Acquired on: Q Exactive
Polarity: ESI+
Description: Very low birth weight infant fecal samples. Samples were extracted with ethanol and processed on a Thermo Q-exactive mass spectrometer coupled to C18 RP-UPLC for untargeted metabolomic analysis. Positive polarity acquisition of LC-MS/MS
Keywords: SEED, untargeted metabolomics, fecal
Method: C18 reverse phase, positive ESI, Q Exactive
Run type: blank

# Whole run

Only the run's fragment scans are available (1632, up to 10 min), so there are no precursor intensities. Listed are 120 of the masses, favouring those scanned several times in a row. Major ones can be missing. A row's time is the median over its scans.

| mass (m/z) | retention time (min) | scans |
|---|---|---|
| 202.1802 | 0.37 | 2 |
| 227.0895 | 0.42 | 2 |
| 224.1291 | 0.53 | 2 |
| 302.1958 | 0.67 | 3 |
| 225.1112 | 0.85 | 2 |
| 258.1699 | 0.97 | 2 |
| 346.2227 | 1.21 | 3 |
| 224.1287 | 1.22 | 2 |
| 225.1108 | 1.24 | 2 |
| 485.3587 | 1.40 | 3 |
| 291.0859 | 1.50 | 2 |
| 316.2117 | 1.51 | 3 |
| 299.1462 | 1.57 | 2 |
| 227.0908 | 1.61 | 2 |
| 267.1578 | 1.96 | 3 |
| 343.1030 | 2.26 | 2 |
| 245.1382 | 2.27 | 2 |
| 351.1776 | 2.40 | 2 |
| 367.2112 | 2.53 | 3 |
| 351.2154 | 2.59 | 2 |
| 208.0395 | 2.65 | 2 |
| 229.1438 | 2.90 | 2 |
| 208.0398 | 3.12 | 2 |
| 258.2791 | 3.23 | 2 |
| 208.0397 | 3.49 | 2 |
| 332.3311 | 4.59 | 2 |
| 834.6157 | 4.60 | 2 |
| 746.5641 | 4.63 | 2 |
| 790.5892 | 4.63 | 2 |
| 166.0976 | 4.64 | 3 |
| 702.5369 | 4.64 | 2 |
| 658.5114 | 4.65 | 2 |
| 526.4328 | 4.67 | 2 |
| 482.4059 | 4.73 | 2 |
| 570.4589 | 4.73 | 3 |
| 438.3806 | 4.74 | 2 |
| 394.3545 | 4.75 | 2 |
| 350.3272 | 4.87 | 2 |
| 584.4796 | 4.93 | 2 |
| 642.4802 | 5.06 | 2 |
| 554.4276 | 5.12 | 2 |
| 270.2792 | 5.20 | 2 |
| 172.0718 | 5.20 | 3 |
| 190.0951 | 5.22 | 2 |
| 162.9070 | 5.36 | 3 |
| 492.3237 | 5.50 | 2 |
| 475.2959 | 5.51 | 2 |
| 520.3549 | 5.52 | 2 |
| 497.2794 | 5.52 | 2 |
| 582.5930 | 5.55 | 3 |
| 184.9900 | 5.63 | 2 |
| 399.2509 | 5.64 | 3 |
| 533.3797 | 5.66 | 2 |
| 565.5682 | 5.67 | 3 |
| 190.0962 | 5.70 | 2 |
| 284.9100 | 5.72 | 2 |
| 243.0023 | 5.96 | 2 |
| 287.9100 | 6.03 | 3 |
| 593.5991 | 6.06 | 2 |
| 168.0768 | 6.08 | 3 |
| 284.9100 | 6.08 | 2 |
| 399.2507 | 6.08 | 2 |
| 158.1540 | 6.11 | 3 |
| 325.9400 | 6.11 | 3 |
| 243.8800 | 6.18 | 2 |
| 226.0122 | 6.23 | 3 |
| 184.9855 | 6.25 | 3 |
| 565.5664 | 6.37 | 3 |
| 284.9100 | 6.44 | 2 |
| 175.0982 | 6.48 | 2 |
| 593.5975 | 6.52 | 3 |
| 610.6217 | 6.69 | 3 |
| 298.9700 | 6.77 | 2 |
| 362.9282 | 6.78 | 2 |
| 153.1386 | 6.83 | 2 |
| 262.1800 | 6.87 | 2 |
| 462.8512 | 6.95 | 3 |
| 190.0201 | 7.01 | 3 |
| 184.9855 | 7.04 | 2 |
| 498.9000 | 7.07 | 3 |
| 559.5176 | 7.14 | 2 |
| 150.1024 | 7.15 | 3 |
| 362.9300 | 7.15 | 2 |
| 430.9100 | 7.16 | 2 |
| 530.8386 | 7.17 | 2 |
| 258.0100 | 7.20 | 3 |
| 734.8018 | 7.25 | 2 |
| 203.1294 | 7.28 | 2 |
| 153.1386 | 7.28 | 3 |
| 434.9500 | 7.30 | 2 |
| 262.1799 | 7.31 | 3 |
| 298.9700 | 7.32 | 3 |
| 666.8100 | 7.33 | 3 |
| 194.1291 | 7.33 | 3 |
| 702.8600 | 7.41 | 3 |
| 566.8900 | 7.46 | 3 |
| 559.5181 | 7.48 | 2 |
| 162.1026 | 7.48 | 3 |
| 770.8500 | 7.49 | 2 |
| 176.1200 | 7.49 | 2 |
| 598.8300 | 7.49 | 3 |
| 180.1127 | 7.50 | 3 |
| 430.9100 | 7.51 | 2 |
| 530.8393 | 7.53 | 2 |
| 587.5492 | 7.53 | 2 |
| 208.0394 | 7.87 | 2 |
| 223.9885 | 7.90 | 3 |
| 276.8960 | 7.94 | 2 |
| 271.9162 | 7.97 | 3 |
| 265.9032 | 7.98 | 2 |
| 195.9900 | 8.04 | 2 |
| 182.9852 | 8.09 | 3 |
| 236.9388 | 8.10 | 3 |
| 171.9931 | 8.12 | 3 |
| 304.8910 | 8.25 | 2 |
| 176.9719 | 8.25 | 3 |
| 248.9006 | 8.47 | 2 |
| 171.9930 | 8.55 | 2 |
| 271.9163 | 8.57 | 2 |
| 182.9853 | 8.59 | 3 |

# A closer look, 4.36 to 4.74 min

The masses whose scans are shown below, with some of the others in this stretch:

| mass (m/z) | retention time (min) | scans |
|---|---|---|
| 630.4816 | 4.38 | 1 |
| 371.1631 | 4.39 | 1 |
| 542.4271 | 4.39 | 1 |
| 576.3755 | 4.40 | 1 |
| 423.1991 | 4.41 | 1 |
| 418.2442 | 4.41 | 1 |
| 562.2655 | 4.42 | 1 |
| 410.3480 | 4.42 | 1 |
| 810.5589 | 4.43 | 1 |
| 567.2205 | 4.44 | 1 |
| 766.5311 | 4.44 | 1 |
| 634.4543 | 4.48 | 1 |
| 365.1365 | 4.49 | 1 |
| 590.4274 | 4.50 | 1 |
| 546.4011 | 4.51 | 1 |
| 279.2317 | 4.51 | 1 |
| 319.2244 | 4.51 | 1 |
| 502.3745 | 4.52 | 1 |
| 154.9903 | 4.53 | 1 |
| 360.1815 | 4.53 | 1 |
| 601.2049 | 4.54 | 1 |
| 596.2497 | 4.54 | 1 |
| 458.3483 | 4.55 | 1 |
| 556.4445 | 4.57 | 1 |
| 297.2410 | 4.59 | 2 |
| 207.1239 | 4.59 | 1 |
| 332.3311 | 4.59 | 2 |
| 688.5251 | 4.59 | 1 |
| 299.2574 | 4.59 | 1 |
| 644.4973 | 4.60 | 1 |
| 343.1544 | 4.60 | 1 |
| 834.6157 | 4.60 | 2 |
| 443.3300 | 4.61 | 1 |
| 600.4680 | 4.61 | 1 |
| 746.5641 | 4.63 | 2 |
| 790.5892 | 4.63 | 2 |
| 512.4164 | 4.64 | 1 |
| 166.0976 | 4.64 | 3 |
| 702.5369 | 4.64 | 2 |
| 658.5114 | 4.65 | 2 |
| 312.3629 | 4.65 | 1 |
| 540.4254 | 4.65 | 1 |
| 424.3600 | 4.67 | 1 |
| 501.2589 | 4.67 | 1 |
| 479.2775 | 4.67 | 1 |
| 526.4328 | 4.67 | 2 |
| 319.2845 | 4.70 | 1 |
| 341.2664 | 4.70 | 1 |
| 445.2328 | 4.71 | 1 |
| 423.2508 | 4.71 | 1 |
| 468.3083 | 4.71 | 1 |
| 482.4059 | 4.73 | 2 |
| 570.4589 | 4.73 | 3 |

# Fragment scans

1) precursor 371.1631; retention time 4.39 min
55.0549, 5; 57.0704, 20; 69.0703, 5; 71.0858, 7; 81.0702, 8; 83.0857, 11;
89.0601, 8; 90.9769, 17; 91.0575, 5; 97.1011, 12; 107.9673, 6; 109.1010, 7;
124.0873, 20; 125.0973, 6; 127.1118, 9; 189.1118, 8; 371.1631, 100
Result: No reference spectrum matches. Formula: undetermined. Small ions: 109.1010 C8H13+, 97.1011 C7H13+, 89.0601 C4H9O2+, 83.0857 C6H11+, 81.0702 C6H9+, 71.0858 C5H11+, 69.0703 C5H9+, 57.0704 C4H9+, 55.0549 C4H7+.

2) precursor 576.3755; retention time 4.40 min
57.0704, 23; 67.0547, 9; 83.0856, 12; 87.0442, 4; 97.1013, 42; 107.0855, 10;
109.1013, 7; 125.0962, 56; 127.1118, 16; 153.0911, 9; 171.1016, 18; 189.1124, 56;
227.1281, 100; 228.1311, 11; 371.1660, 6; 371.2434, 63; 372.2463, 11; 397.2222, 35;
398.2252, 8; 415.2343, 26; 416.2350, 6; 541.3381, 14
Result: Tentative composition C29H54NO10+.
Peak assignments:
57.0704: C4H9+
67.0547: C5H7+
83.0856: C6H11+
97.1013: C7H13+
107.0855: C8H11+
109.1013: C8H13+
125.0962: C8H13O+
127.1118: C8H15O+
153.0911: C9H13O2+
171.1016: C9H15O3+
189.1124: C9H17O4+
227.1281: C12H19O4+
371.2434: C20H35O6+
415.2343: C21H35O8+ (C8H19NO2 lost)
541.3381: C29H49O9+ (H2O + NH3 lost)

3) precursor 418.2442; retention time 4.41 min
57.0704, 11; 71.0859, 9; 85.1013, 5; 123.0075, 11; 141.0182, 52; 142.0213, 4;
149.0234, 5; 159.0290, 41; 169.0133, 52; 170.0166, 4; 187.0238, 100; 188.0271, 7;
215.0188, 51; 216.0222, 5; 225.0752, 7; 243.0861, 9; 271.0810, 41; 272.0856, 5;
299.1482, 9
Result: Likely formula C20H32O8 ([M+NH4]+, ion C20H36NO8+). Confidence 0.98. Class: Carboxylic acids and derivatives.
Peak assignments:
57.0704: C4H9+
71.0859: C5H11+
85.1013: C6H13+
141.0182: C6H5O4+
149.0234: C8H5O3+
159.0290: C6H7O5+
169.0133: C7H5O5+
187.0238: C7H7O6+
215.0188: C8H7O7+
225.0752: C11H13O5+
243.0861: C11H15O6+ (C9H21NO2 lost)
299.1482: C15H23O6+ (C5H13NO2 lost)

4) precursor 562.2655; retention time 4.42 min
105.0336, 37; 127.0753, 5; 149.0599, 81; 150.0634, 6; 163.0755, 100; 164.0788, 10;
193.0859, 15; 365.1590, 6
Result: Likely formula C29H36O10 ([M+NH4]+, ion C29H40NO10+). Confidence 0.90. Class: Benzene and substituted derivatives.
Peak assignments:
105.0336: C7H5O+
127.0753: C7H11O2+
149.0599: C9H9O2+
163.0755: C10H11O2+
193.0859: C11H13O3+
365.1590: C19H25O7+ (C10H15NO3 lost)

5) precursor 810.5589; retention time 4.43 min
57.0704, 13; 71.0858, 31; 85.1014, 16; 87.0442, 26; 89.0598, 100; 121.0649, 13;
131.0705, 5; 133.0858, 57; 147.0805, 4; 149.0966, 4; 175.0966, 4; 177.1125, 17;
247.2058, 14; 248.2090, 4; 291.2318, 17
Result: Likely formula C41H76O14 ([M+NH4]+, ion C41H80NO14+). Confidence 0.94.
Peak assignments:
57.0704: C4H9+
71.0858: C5H11+
85.1014: C6H13+
87.0442: C4H7O2+
89.0598: C4H9O2+
121.0649: C8H9O+
131.0705: C6H11O3+
133.0858: C6H13O3+
147.0805: C10H11O+
149.0966: C10H13O+
175.0966: C8H15O4+
177.1125: C8H17O4+
247.2058: C17H27O+
291.2318: C19H31O2+
Ranked candidates for C41H76O14 [M+NH4]+:
0.46 CCCCCCCCCc1ccc(OCCOCCOCCOCCOCCOCCOCCOCCOCCOCCOCCOCCOCCO)cc1
0.07 CCCCCCC(C)(C)c1ccc(OCCOCCOCCOCCOCCOCCOCCOCCOCCOCCOCCOCCOCCO)cc1
0.05 CCC(C)CCC(CC)c1ccc(OCCOCCOCCOCCOCCOCCOCCOCCOCCOCCOCCOCCOCCO)cc1
0.04 CCCCCC(C)(CC)c1ccc(OCCOCCOCCOCCOCCOCCOCCOCCOCCOCCOCCOCCOCCO)cc1
0.38 not listed

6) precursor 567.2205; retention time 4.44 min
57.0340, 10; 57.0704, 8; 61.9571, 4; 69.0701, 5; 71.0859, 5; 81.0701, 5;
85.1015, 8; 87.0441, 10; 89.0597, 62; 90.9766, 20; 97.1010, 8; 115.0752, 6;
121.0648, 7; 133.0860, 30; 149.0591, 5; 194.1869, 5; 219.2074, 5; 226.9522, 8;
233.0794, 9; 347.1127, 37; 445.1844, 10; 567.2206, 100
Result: Comes out with scan 4, and together they fit one molecule, C29H36O10, as [M+NH4]+ there and [M+Na]+ here. So this ion is probably C29H36NaO10+.
Peak assignments:
57.0340: C3H5O+
57.0704: C4H9+
69.0701: C5H9+
71.0859: C5H11+
81.0701: C6H9+
85.1015: C6H13+
87.0441: C4H7O2+
89.0597: C4H9O2+
97.1010: C7H13+
115.0752: C6H11O2+
121.0648: C8H9O+
133.0860: C6H13O3+
149.0591: C9H9O2+
233.0794: C11H14NaO4+
347.1127: C18H19O7+
567.2206: C29H36NaO10+ (precursor)
Ranked candidates for C29H36O10 [M+Na]+:
0.22 10-Deacetylbaccatin III, CC(=O)OC12COC1CC(O)C1(C)C(=O)C(O)C3=C(C)C(O)CC(O)(C(OC(=O)c4ccccc4)C21)C3(C)C
0.07 C=C(C)C12OC3(C)OC1C1C(O)C(C)(O)C(O)C4(O)C(O)C(C)=CC4C1(O3)C(C)C2OC(=O)c1ccccc1
0.71 not listed

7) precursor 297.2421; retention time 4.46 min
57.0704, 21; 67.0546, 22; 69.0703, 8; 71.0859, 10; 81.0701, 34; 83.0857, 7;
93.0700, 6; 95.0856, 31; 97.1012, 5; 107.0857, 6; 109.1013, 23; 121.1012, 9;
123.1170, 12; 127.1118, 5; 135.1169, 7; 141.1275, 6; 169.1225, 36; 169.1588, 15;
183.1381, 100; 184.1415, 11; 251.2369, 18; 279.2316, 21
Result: Composition C18H33O3+; not identified further. Confidence 1.00.
Peak assignments:
57.0704: C4H9+
67.0546: C5H7+
69.0703: C5H9+
71.0859: C5H11+
81.0701: C6H9+
83.0857: C6H11+
93.0700: C7H9+
95.0856: C7H11+
97.1012: C7H13+
107.0857: C8H11+ (C10H22O3 lost)
109.1013: C8H13+ (C10H20O3 lost)
121.1012: C9H13+ (C9H20O3 lost)
123.1170: C9H15+ (C9H18O3 lost)
127.1118: C8H15O+ (C10H18O2 lost)
135.1169: C10H15+ (C8H18O3 lost)
141.1275: C9H17O+ (C9H16O2 lost)
169.1225: C10H17O2+ (C8H16O lost)
169.1588: C11H21O+ (C7H12O2 lost)
183.1381: C11H19O2+ (C7H14O lost)
251.2369: C17H31O+ (CH2O2 lost)
279.2316: C18H31O2+ (H2O lost)

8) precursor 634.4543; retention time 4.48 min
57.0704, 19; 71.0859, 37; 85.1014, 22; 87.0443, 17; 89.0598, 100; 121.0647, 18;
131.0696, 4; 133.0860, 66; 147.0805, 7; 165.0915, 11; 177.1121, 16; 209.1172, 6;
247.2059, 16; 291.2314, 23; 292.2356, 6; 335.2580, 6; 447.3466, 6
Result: Putatively Nonoxynol-9 (C33H60O10, [M+NH4]+): CCCCCCCCCc1ccc(OCCOCCOCCOCCOCCOCCOCCOCCOCCO)cc1. (Benzenoids / Phenol ethers).
Peak assignments:
57.0704: C4H9+ from *CCCC
71.0859: C5H11+ from *CCCCC
85.1014: C6H13+ from *CCCCCC
87.0443: C4H7O2+
89.0598: C4H9O2+ from *CCOCCO
121.0647: C8H9O+
131.0696: C6H11O3+
133.0860: C6H13O3+ from *CCOCCOCCO
147.0805: C10H11O+
165.0915: C10H13O2+
177.1121: C8H17O4+ from *CCOCCOCCOCCO
209.1172: C12H17O3+
247.2059: C17H27O+ from *CCOc1ccc(CCCCCCCCC)cc1
291.2314: C19H31O2+ from *CCOCCOc1ccc(CCCCCCCCC)cc1
335.2580: C21H35O3+ from *CCOCCOCCOc1ccc(CCCCCCCCC)cc1

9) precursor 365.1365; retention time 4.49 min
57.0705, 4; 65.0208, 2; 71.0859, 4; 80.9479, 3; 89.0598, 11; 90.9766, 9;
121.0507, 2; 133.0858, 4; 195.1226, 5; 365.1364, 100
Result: Likely formula C20H22O5 ([M+Na]+, ion C20H22NaO5+). A better scan would help confirm this. Confidence 0.76.
Peak assignments:
57.0705: C4H9+
71.0859: C5H11+
365.1364: C20H22NaO5+ (precursor)

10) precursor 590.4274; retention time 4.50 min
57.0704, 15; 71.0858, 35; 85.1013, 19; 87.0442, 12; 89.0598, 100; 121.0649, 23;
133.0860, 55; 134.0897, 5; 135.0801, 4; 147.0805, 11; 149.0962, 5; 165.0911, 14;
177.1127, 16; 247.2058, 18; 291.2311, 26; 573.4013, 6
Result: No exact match. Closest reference: Nonoxynol-9, CCCCCCCCCc1ccc(OCCOCCOCCOCCOCCOCCOCCOCCOCCO)cc1 ([M+NH4]+ 634.4525), shifted by -44.0262 (-C2H4O). That gives C31H56O9 ([M+NH4]+).
Peak assignments:
57.0704: C4H9+
71.0858: C5H11+
85.1013: C6H13+
87.0442: C4H7O2+
121.0649: C8H9O+
135.0801: C9H11O+
147.0805: C10H11O+
149.0962: C10H13O+
165.0911: C10H13O2+
247.2058: C17H27O+
291.2311: C19H31O2+
573.4013: C31H57O9+ (NH3 lost)

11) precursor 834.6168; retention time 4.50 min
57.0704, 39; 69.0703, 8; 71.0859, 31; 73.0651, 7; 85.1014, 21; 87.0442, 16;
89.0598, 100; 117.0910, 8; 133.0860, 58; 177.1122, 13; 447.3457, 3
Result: Likely formula C41H84O15 ([M+NH4]+, ion C41H88NO15+). Confidence 0.83.
Peak assignments:
57.0704: C4H9+
69.0703: C5H9+
71.0859: C5H11+
73.0651: C4H9O+
85.1014: C6H13+
87.0442: C4H7O2+
89.0598: C4H9O2+
117.0910: C6H13O2+
133.0860: C6H13O3+
177.1122: C8H17O4+
Ranked candidates for C41H84O15 [M+NH4]+:
0.28 CCCCCCCCCCCCCOCCOCCOCCOCCOCCOCCOCCOCCOCCOCCOCCOCCOCCOCCO
0.06 CC(C)CCCCCCCCCCOCCOCCOCCOCCOCCOCCOCCOCCOCCOCCOCCOCCOCCOCCO
0.66 not listed

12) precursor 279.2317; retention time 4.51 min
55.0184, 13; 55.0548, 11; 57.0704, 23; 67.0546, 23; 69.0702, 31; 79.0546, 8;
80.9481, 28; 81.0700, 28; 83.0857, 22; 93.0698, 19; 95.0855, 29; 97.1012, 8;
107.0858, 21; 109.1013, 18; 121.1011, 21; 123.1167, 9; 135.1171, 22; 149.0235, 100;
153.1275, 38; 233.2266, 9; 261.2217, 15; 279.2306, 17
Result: Composition C18H31O2+; not identified further. Confidence 1.00. Class: Fatty Acyls.
Peak assignments:
55.0184: C3H3O+
55.0548: C4H7+
57.0704: C4H9+
67.0546: C5H7+
69.0702: C5H9+
79.0546: C6H7+
81.0700: C6H9+ (C12H22O2 lost)
83.0857: C6H11+ (C12H20O2 lost)
93.0698: C7H9+ (C11H22O2 lost)
95.0855: C7H11+ (C11H20O2 lost)
97.1012: C7H13+ (C11H18O2 lost)
107.0858: C8H11+ (C10H20O2 lost)
109.1013: C8H13+ (C10H18O2 lost)
121.1011: C9H13+ (C9H18O2 lost)
123.1167: C9H15+ (C9H16O2 lost)
135.1171: C10H15+ (C8H16O2 lost)
153.1275: C10H17O+ (C8H14O lost)
233.2266: C17H29+ (CH2O2 lost)
261.2217: C18H29O+ (H2O lost)
279.2306: C18H31O2+ (precursor)

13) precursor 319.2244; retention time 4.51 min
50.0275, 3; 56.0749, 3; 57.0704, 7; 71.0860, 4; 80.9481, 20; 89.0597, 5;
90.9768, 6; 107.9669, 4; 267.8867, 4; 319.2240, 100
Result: Composition C18H32NaO3+; not identified further. This ion alone may not settle the call.

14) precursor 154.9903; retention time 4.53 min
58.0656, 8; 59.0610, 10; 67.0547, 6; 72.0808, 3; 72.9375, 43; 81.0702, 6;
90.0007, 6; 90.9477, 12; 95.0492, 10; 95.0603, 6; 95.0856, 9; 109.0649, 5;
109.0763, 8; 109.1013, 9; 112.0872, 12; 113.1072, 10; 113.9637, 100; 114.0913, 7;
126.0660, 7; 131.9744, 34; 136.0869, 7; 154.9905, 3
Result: Probably not a sample metabolite as such: iron adduct ion, FeC4H7N2O+. Confidence 0.96.

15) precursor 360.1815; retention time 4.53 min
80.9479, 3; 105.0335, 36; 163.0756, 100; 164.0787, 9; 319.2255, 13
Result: [M+NH4]+ of C20H22O5; best candidate, uncertain: Di(propylene glycol) dibenzoate, CC(COCC(C)OC(=O)c1ccccc1)OC(=O)c1ccccc1. Confidence 0.62. Class: Benzene and substituted derivatives.
Peak assignments:
105.0335: C7H5O+
163.0756: C10H11O2+ (C10H15NO3 lost)
Ranked candidates for C20H22O5 [M+NH4]+:
0.62 Di(propylene glycol) dibenzoate, CC(COCC(C)OC(=O)c1ccccc1)OC(=O)c1ccccc1
0.14 2-(2-benzoyloxypropoxy)propyl benzoate, CC(COC(=O)c1ccccc1)OCC(C)OC(=O)c1ccccc1
0.06 2-(1-benzoyloxypropan-2-yloxy)propyl benzoate, CC(COC(=O)c1ccccc1)OC(C)COC(=O)c1ccccc1
0.04 3-(3-benzoyloxypropoxy)propyl benzoate, O=C(OCCCOCCCOC(=O)c1ccccc1)c1ccccc1
0.14 not listed

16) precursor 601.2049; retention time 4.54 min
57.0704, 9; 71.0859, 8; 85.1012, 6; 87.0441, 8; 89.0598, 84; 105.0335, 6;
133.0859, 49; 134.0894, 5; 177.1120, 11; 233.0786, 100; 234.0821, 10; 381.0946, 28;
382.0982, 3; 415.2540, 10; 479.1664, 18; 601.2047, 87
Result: Likely formula C32H34O10 ([M+Na]+, ion C32H34NaO10+). This ion alone may not settle the call. Confidence 0.84.
Peak assignments:
57.0704: C4H9+
71.0859: C5H11+
85.1012: C6H13+
87.0441: C4H7O2+
89.0598: C4H9O2+
105.0335: C7H5O+
133.0859: C6H13O3+
177.1120: C8H17O4+
233.0786: C11H14NaO4+
381.0946: C19H18NaO7+
479.1664: C25H28NaO8+ (C7H6O2 lost)
601.2047: C32H34NaO10+ (precursor)

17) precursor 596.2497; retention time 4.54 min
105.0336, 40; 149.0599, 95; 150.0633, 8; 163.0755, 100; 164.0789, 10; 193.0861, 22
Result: Elutes with scan 16, and the two masses fit one molecule, C32H34O10, as [M+Na]+ there and [M+NH4]+ here. So this ion is probably C32H38NO10+.
Peak assignments:
105.0336: C7H5O+
149.0599: C9H9O2+
163.0755: C10H11O2+
193.0861: C11H13O3+

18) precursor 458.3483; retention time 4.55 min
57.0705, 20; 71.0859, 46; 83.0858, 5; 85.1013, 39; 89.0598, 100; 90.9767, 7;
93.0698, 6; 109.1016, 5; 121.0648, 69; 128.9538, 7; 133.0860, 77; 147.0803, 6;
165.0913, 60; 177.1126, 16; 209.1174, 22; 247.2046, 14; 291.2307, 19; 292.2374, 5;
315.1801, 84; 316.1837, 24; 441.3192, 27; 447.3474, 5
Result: Composition C25H48NO6+; not identified further. Confidence 1.00. Class: Benzene and substituted derivatives.
Peak assignments:
57.0705: C4H9+
71.0859: C5H11+
83.0858: C6H11+
85.1013: C6H13+
93.0698: C7H9+
109.1016: C8H13+
121.0648: C8H9O+
147.0803: C10H11O+
165.0913: C10H13O2+
209.1174: C12H17O3+
247.2046: C17H27O+
315.1801: C16H27O6+ (C9H21N lost)
441.3192: C25H45O6+ (NH3 lost)

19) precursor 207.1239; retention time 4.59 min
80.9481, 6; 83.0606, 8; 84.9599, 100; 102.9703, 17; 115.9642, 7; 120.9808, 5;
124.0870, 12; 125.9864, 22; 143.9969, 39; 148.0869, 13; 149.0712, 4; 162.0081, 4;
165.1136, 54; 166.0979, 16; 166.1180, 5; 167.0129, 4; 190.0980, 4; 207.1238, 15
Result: Composition C10H15N4O+; not identified further. A better scan would help confirm this. Much of the strong signal is not assigned to this ion.

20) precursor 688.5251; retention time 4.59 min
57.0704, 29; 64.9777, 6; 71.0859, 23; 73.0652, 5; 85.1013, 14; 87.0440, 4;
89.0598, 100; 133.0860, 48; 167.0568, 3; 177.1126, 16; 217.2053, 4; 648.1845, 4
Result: Tentatively CCCCCCCCCCCCOCCOCCOCCOCCOCCOCCOCCOCCOCCOCCOCCO or a related isomer (C34H70O12, [M+NH4]+). Confidence 0.57.
Peak assignments:
57.0704: C4H9+
71.0859: C5H11+
73.0652: C4H9O+
85.1013: C6H13+
87.0440: C4H7O2+
89.0598: C4H9O2+
133.0860: C6H13O3+
177.1126: C8H17O4+

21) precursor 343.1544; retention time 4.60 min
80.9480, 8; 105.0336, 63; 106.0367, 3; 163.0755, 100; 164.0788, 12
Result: [M+H]+ of C20H22O5; best candidate, uncertain: Di(propylene glycol) dibenzoate, CC(COCC(C)OC(=O)c1ccccc1)OC(=O)c1ccccc1. Confidence 0.61. Class: Benzene and substituted derivatives.
Peak assignments:
105.0336: C7H5O+
163.0755: C10H11O2+ (C10H12O3 lost)
Ranked candidates for C20H22O5 [M+H]+:
0.61 Di(propylene glycol) dibenzoate, CC(COCC(C)OC(=O)c1ccccc1)OC(=O)c1ccccc1
0.11 2-(2-benzoyloxypropoxy)propyl benzoate, CC(COC(=O)c1ccccc1)OCC(C)OC(=O)c1ccccc1
0.10 3-(3-benzoyloxypropoxy)propyl benzoate, O=C(OCCCOCCCOC(=O)c1ccccc1)c1ccccc1
0.09 2-(1-benzoyloxypropan-2-yloxy)propyl benzoate, CC(COC(=O)c1ccccc1)OC(C)COC(=O)c1ccccc1
0.09 not listed

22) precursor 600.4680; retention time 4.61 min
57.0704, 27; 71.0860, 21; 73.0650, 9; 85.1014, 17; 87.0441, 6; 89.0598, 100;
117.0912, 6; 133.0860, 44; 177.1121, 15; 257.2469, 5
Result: Polidocanol, C30H62O10, [M+NH4]+, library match (level 2). SMILES CCCCCCCCCCCCOCCOCCOCCOCCOCCOCCOCCOCCOCCO Chain isomers are possible.
Peak assignments:
57.0704: C4H9+
71.0860: C5H11+
73.0650: C4H9O+
85.1014: C6H13+
89.0598: C4H9O2+
117.0912: C6H13O2+
133.0860: C6H13O3+
177.1121: C8H17O4+
257.2469: C16H33O2+

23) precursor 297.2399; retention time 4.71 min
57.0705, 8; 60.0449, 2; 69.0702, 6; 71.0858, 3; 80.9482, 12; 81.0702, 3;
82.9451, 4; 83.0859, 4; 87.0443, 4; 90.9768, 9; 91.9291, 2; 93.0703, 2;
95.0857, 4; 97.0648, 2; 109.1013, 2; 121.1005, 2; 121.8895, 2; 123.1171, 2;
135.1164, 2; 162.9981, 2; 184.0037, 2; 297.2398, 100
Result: Composition C16H34NaO3+; not identified further. Confidence 0.97. Class: Organooxygen compounds. This ion alone may not settle the call.
Peak assignments:
57.0705: C4H9+
69.0702: C5H9+
71.0858: C5H11+
81.0702: C6H9+
83.0859: C6H11+
87.0443: C4H7O2+
93.0703: C7H9+
95.0857: C7H11+
97.0648: C6H9O+
109.1013: C8H13+
121.1005: C9H13+
123.1171: C9H15+
135.1164: C10H15+
297.2398: C16H34NaO3+ (precursor)

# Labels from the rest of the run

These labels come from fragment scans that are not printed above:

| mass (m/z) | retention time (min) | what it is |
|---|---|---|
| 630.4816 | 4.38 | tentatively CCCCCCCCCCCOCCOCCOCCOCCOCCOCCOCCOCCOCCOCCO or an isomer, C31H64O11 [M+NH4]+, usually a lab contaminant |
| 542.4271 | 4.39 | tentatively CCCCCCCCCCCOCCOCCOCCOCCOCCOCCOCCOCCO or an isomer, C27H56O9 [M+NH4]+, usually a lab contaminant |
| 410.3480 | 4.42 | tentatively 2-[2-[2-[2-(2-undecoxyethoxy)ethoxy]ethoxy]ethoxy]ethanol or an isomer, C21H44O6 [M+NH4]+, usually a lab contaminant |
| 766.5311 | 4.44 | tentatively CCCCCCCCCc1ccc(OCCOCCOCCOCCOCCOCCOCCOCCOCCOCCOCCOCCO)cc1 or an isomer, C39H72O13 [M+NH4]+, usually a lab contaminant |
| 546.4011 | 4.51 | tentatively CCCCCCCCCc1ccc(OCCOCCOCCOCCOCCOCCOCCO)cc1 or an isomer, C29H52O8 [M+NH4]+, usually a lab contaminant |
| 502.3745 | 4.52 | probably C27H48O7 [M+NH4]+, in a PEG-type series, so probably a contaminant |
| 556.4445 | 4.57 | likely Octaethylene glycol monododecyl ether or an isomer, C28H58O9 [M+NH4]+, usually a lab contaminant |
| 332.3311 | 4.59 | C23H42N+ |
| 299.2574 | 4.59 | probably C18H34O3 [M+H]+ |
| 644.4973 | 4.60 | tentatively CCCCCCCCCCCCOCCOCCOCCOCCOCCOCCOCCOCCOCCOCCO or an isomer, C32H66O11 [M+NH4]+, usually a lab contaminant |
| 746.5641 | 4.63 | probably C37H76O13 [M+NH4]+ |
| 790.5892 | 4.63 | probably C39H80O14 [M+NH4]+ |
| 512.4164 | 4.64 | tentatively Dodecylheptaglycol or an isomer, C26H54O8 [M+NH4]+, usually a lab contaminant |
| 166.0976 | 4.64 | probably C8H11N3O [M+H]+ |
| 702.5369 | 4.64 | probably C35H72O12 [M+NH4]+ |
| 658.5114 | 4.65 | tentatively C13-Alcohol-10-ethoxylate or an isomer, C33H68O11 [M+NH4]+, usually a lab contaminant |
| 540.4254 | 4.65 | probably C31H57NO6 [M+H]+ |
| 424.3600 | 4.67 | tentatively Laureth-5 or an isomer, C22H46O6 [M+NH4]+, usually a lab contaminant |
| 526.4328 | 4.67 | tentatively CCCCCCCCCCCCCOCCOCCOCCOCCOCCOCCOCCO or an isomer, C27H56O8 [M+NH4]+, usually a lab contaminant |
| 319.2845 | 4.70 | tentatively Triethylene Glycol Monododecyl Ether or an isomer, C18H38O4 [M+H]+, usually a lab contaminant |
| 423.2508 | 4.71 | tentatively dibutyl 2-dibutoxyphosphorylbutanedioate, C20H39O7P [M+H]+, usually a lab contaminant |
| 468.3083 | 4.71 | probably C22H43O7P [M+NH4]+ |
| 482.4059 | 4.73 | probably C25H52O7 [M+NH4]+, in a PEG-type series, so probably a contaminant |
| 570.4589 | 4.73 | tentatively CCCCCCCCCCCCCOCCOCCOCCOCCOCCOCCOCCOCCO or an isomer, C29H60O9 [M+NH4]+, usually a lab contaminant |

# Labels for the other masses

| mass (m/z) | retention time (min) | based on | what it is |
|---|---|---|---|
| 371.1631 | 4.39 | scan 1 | unlabelled |
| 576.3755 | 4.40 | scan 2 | tentatively C29H54NO10+ |
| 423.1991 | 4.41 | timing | probably [M+Na]+ of the molecule that gives 418.2442 (C20H32O8) |
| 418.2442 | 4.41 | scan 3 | probably C20H32O8 [M+NH4]+ |
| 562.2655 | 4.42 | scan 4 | probably C29H36O10 [M+NH4]+ |
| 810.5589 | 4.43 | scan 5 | probably C41H76O14 [M+NH4]+, in a PEG-type series, so probably a contaminant |
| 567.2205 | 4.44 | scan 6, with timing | probably [M+Na]+ of the molecule that gives 562.2655 (C29H36O10) |
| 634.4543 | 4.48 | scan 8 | putatively Nonoxynol-9, C33H60O10 [M+NH4]+, usually a lab contaminant |
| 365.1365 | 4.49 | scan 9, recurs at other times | probably C20H22O5 [M+Na]+ (perhaps background, or a peak's tail) |
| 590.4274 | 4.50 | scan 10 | probably C31H56O9 [M+NH4]+, in a PEG-type series, so probably a contaminant |
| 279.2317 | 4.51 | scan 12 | C18H31O2+ |
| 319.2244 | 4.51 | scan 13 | probably C18H32NaO3+ |
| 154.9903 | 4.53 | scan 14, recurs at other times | probably an iron adduct ion (perhaps background, or a peak's tail) |
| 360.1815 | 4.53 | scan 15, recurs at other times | tentatively Di(propylene glycol) dibenzoate, C20H22O5 [M+NH4]+, usually a lab contaminant (perhaps background, or a peak's tail) |
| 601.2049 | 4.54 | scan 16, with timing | probably [M+Na]+ of the molecule that gives 596.2497 (C32H34O10) |
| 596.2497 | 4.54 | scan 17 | probably C32H34O10 [M+NH4]+ |
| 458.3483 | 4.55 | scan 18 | C25H48NO6+, in a PEG-type series, so probably a contaminant |
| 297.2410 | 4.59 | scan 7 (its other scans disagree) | C18H33O3+ |
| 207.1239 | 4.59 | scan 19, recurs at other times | probably C10H15N4O+ (the spectrum may be mixed) (perhaps background, or a peak's tail) |
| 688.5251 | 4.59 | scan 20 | tentatively CCCCCCCCCCCCOCCOCCOCCOCCOCCOCCOCCOCCOCCOCCOCCO or an isomer, C34H70O12 [M+NH4]+, usually a lab contaminant |
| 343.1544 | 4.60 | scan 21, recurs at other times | tentatively Di(propylene glycol) dibenzoate, C20H22O5 [M+H]+, usually a lab contaminant (perhaps background, or a peak's tail) |
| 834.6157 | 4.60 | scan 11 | probably C41H84O15 [M+NH4]+ |
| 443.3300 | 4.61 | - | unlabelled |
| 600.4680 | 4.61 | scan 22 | putatively Polidocanol or an isomer, C30H62O10 [M+NH4]+, usually a lab contaminant |
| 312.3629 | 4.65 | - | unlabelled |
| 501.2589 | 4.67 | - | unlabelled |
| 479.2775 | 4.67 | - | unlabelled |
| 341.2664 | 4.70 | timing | probably [M+Na]+ of the molecule that gives 319.2845 (tentatively Triethylene Glycol Monododecyl Ether or an isomer), usually a lab contaminant |
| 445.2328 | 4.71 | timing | probably [M+Na]+ of the molecule that gives 423.2508 (tentatively dibutyl 2-dibutoxyphosphorylbutanedioate), usually a lab contaminant |

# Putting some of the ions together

- At 4.41 min, 2 masses probably come from one molecule, C20H32O8: 418.2442 [M+NH4]+ and 423.1991 [M+Na]+.
- At 4.42 min, 2 masses probably come from one molecule, C29H36O10: 562.2655 [M+NH4]+ and 567.2205 [M+Na]+.
- At 4.54 min, 2 masses probably come from one molecule, C32H34O10: 596.2497 [M+NH4]+ and 601.2049 [M+Na]+.
- At 4.70 min, 2 masses probably come from one molecule, tentatively Triethylene Glycol Monododecyl Ether or an isomer (C18H38O4), usually a lab contaminant: 319.2845 [M+H]+ and 341.2664 [M+Na]+.
- At 4.71 min, 2 masses probably come from one molecule, tentatively dibutyl 2-dibutoxyphosphorylbutanedioate (C20H39O7P), usually a lab contaminant: 423.2508 [M+H]+ and 445.2328 [M+Na]+.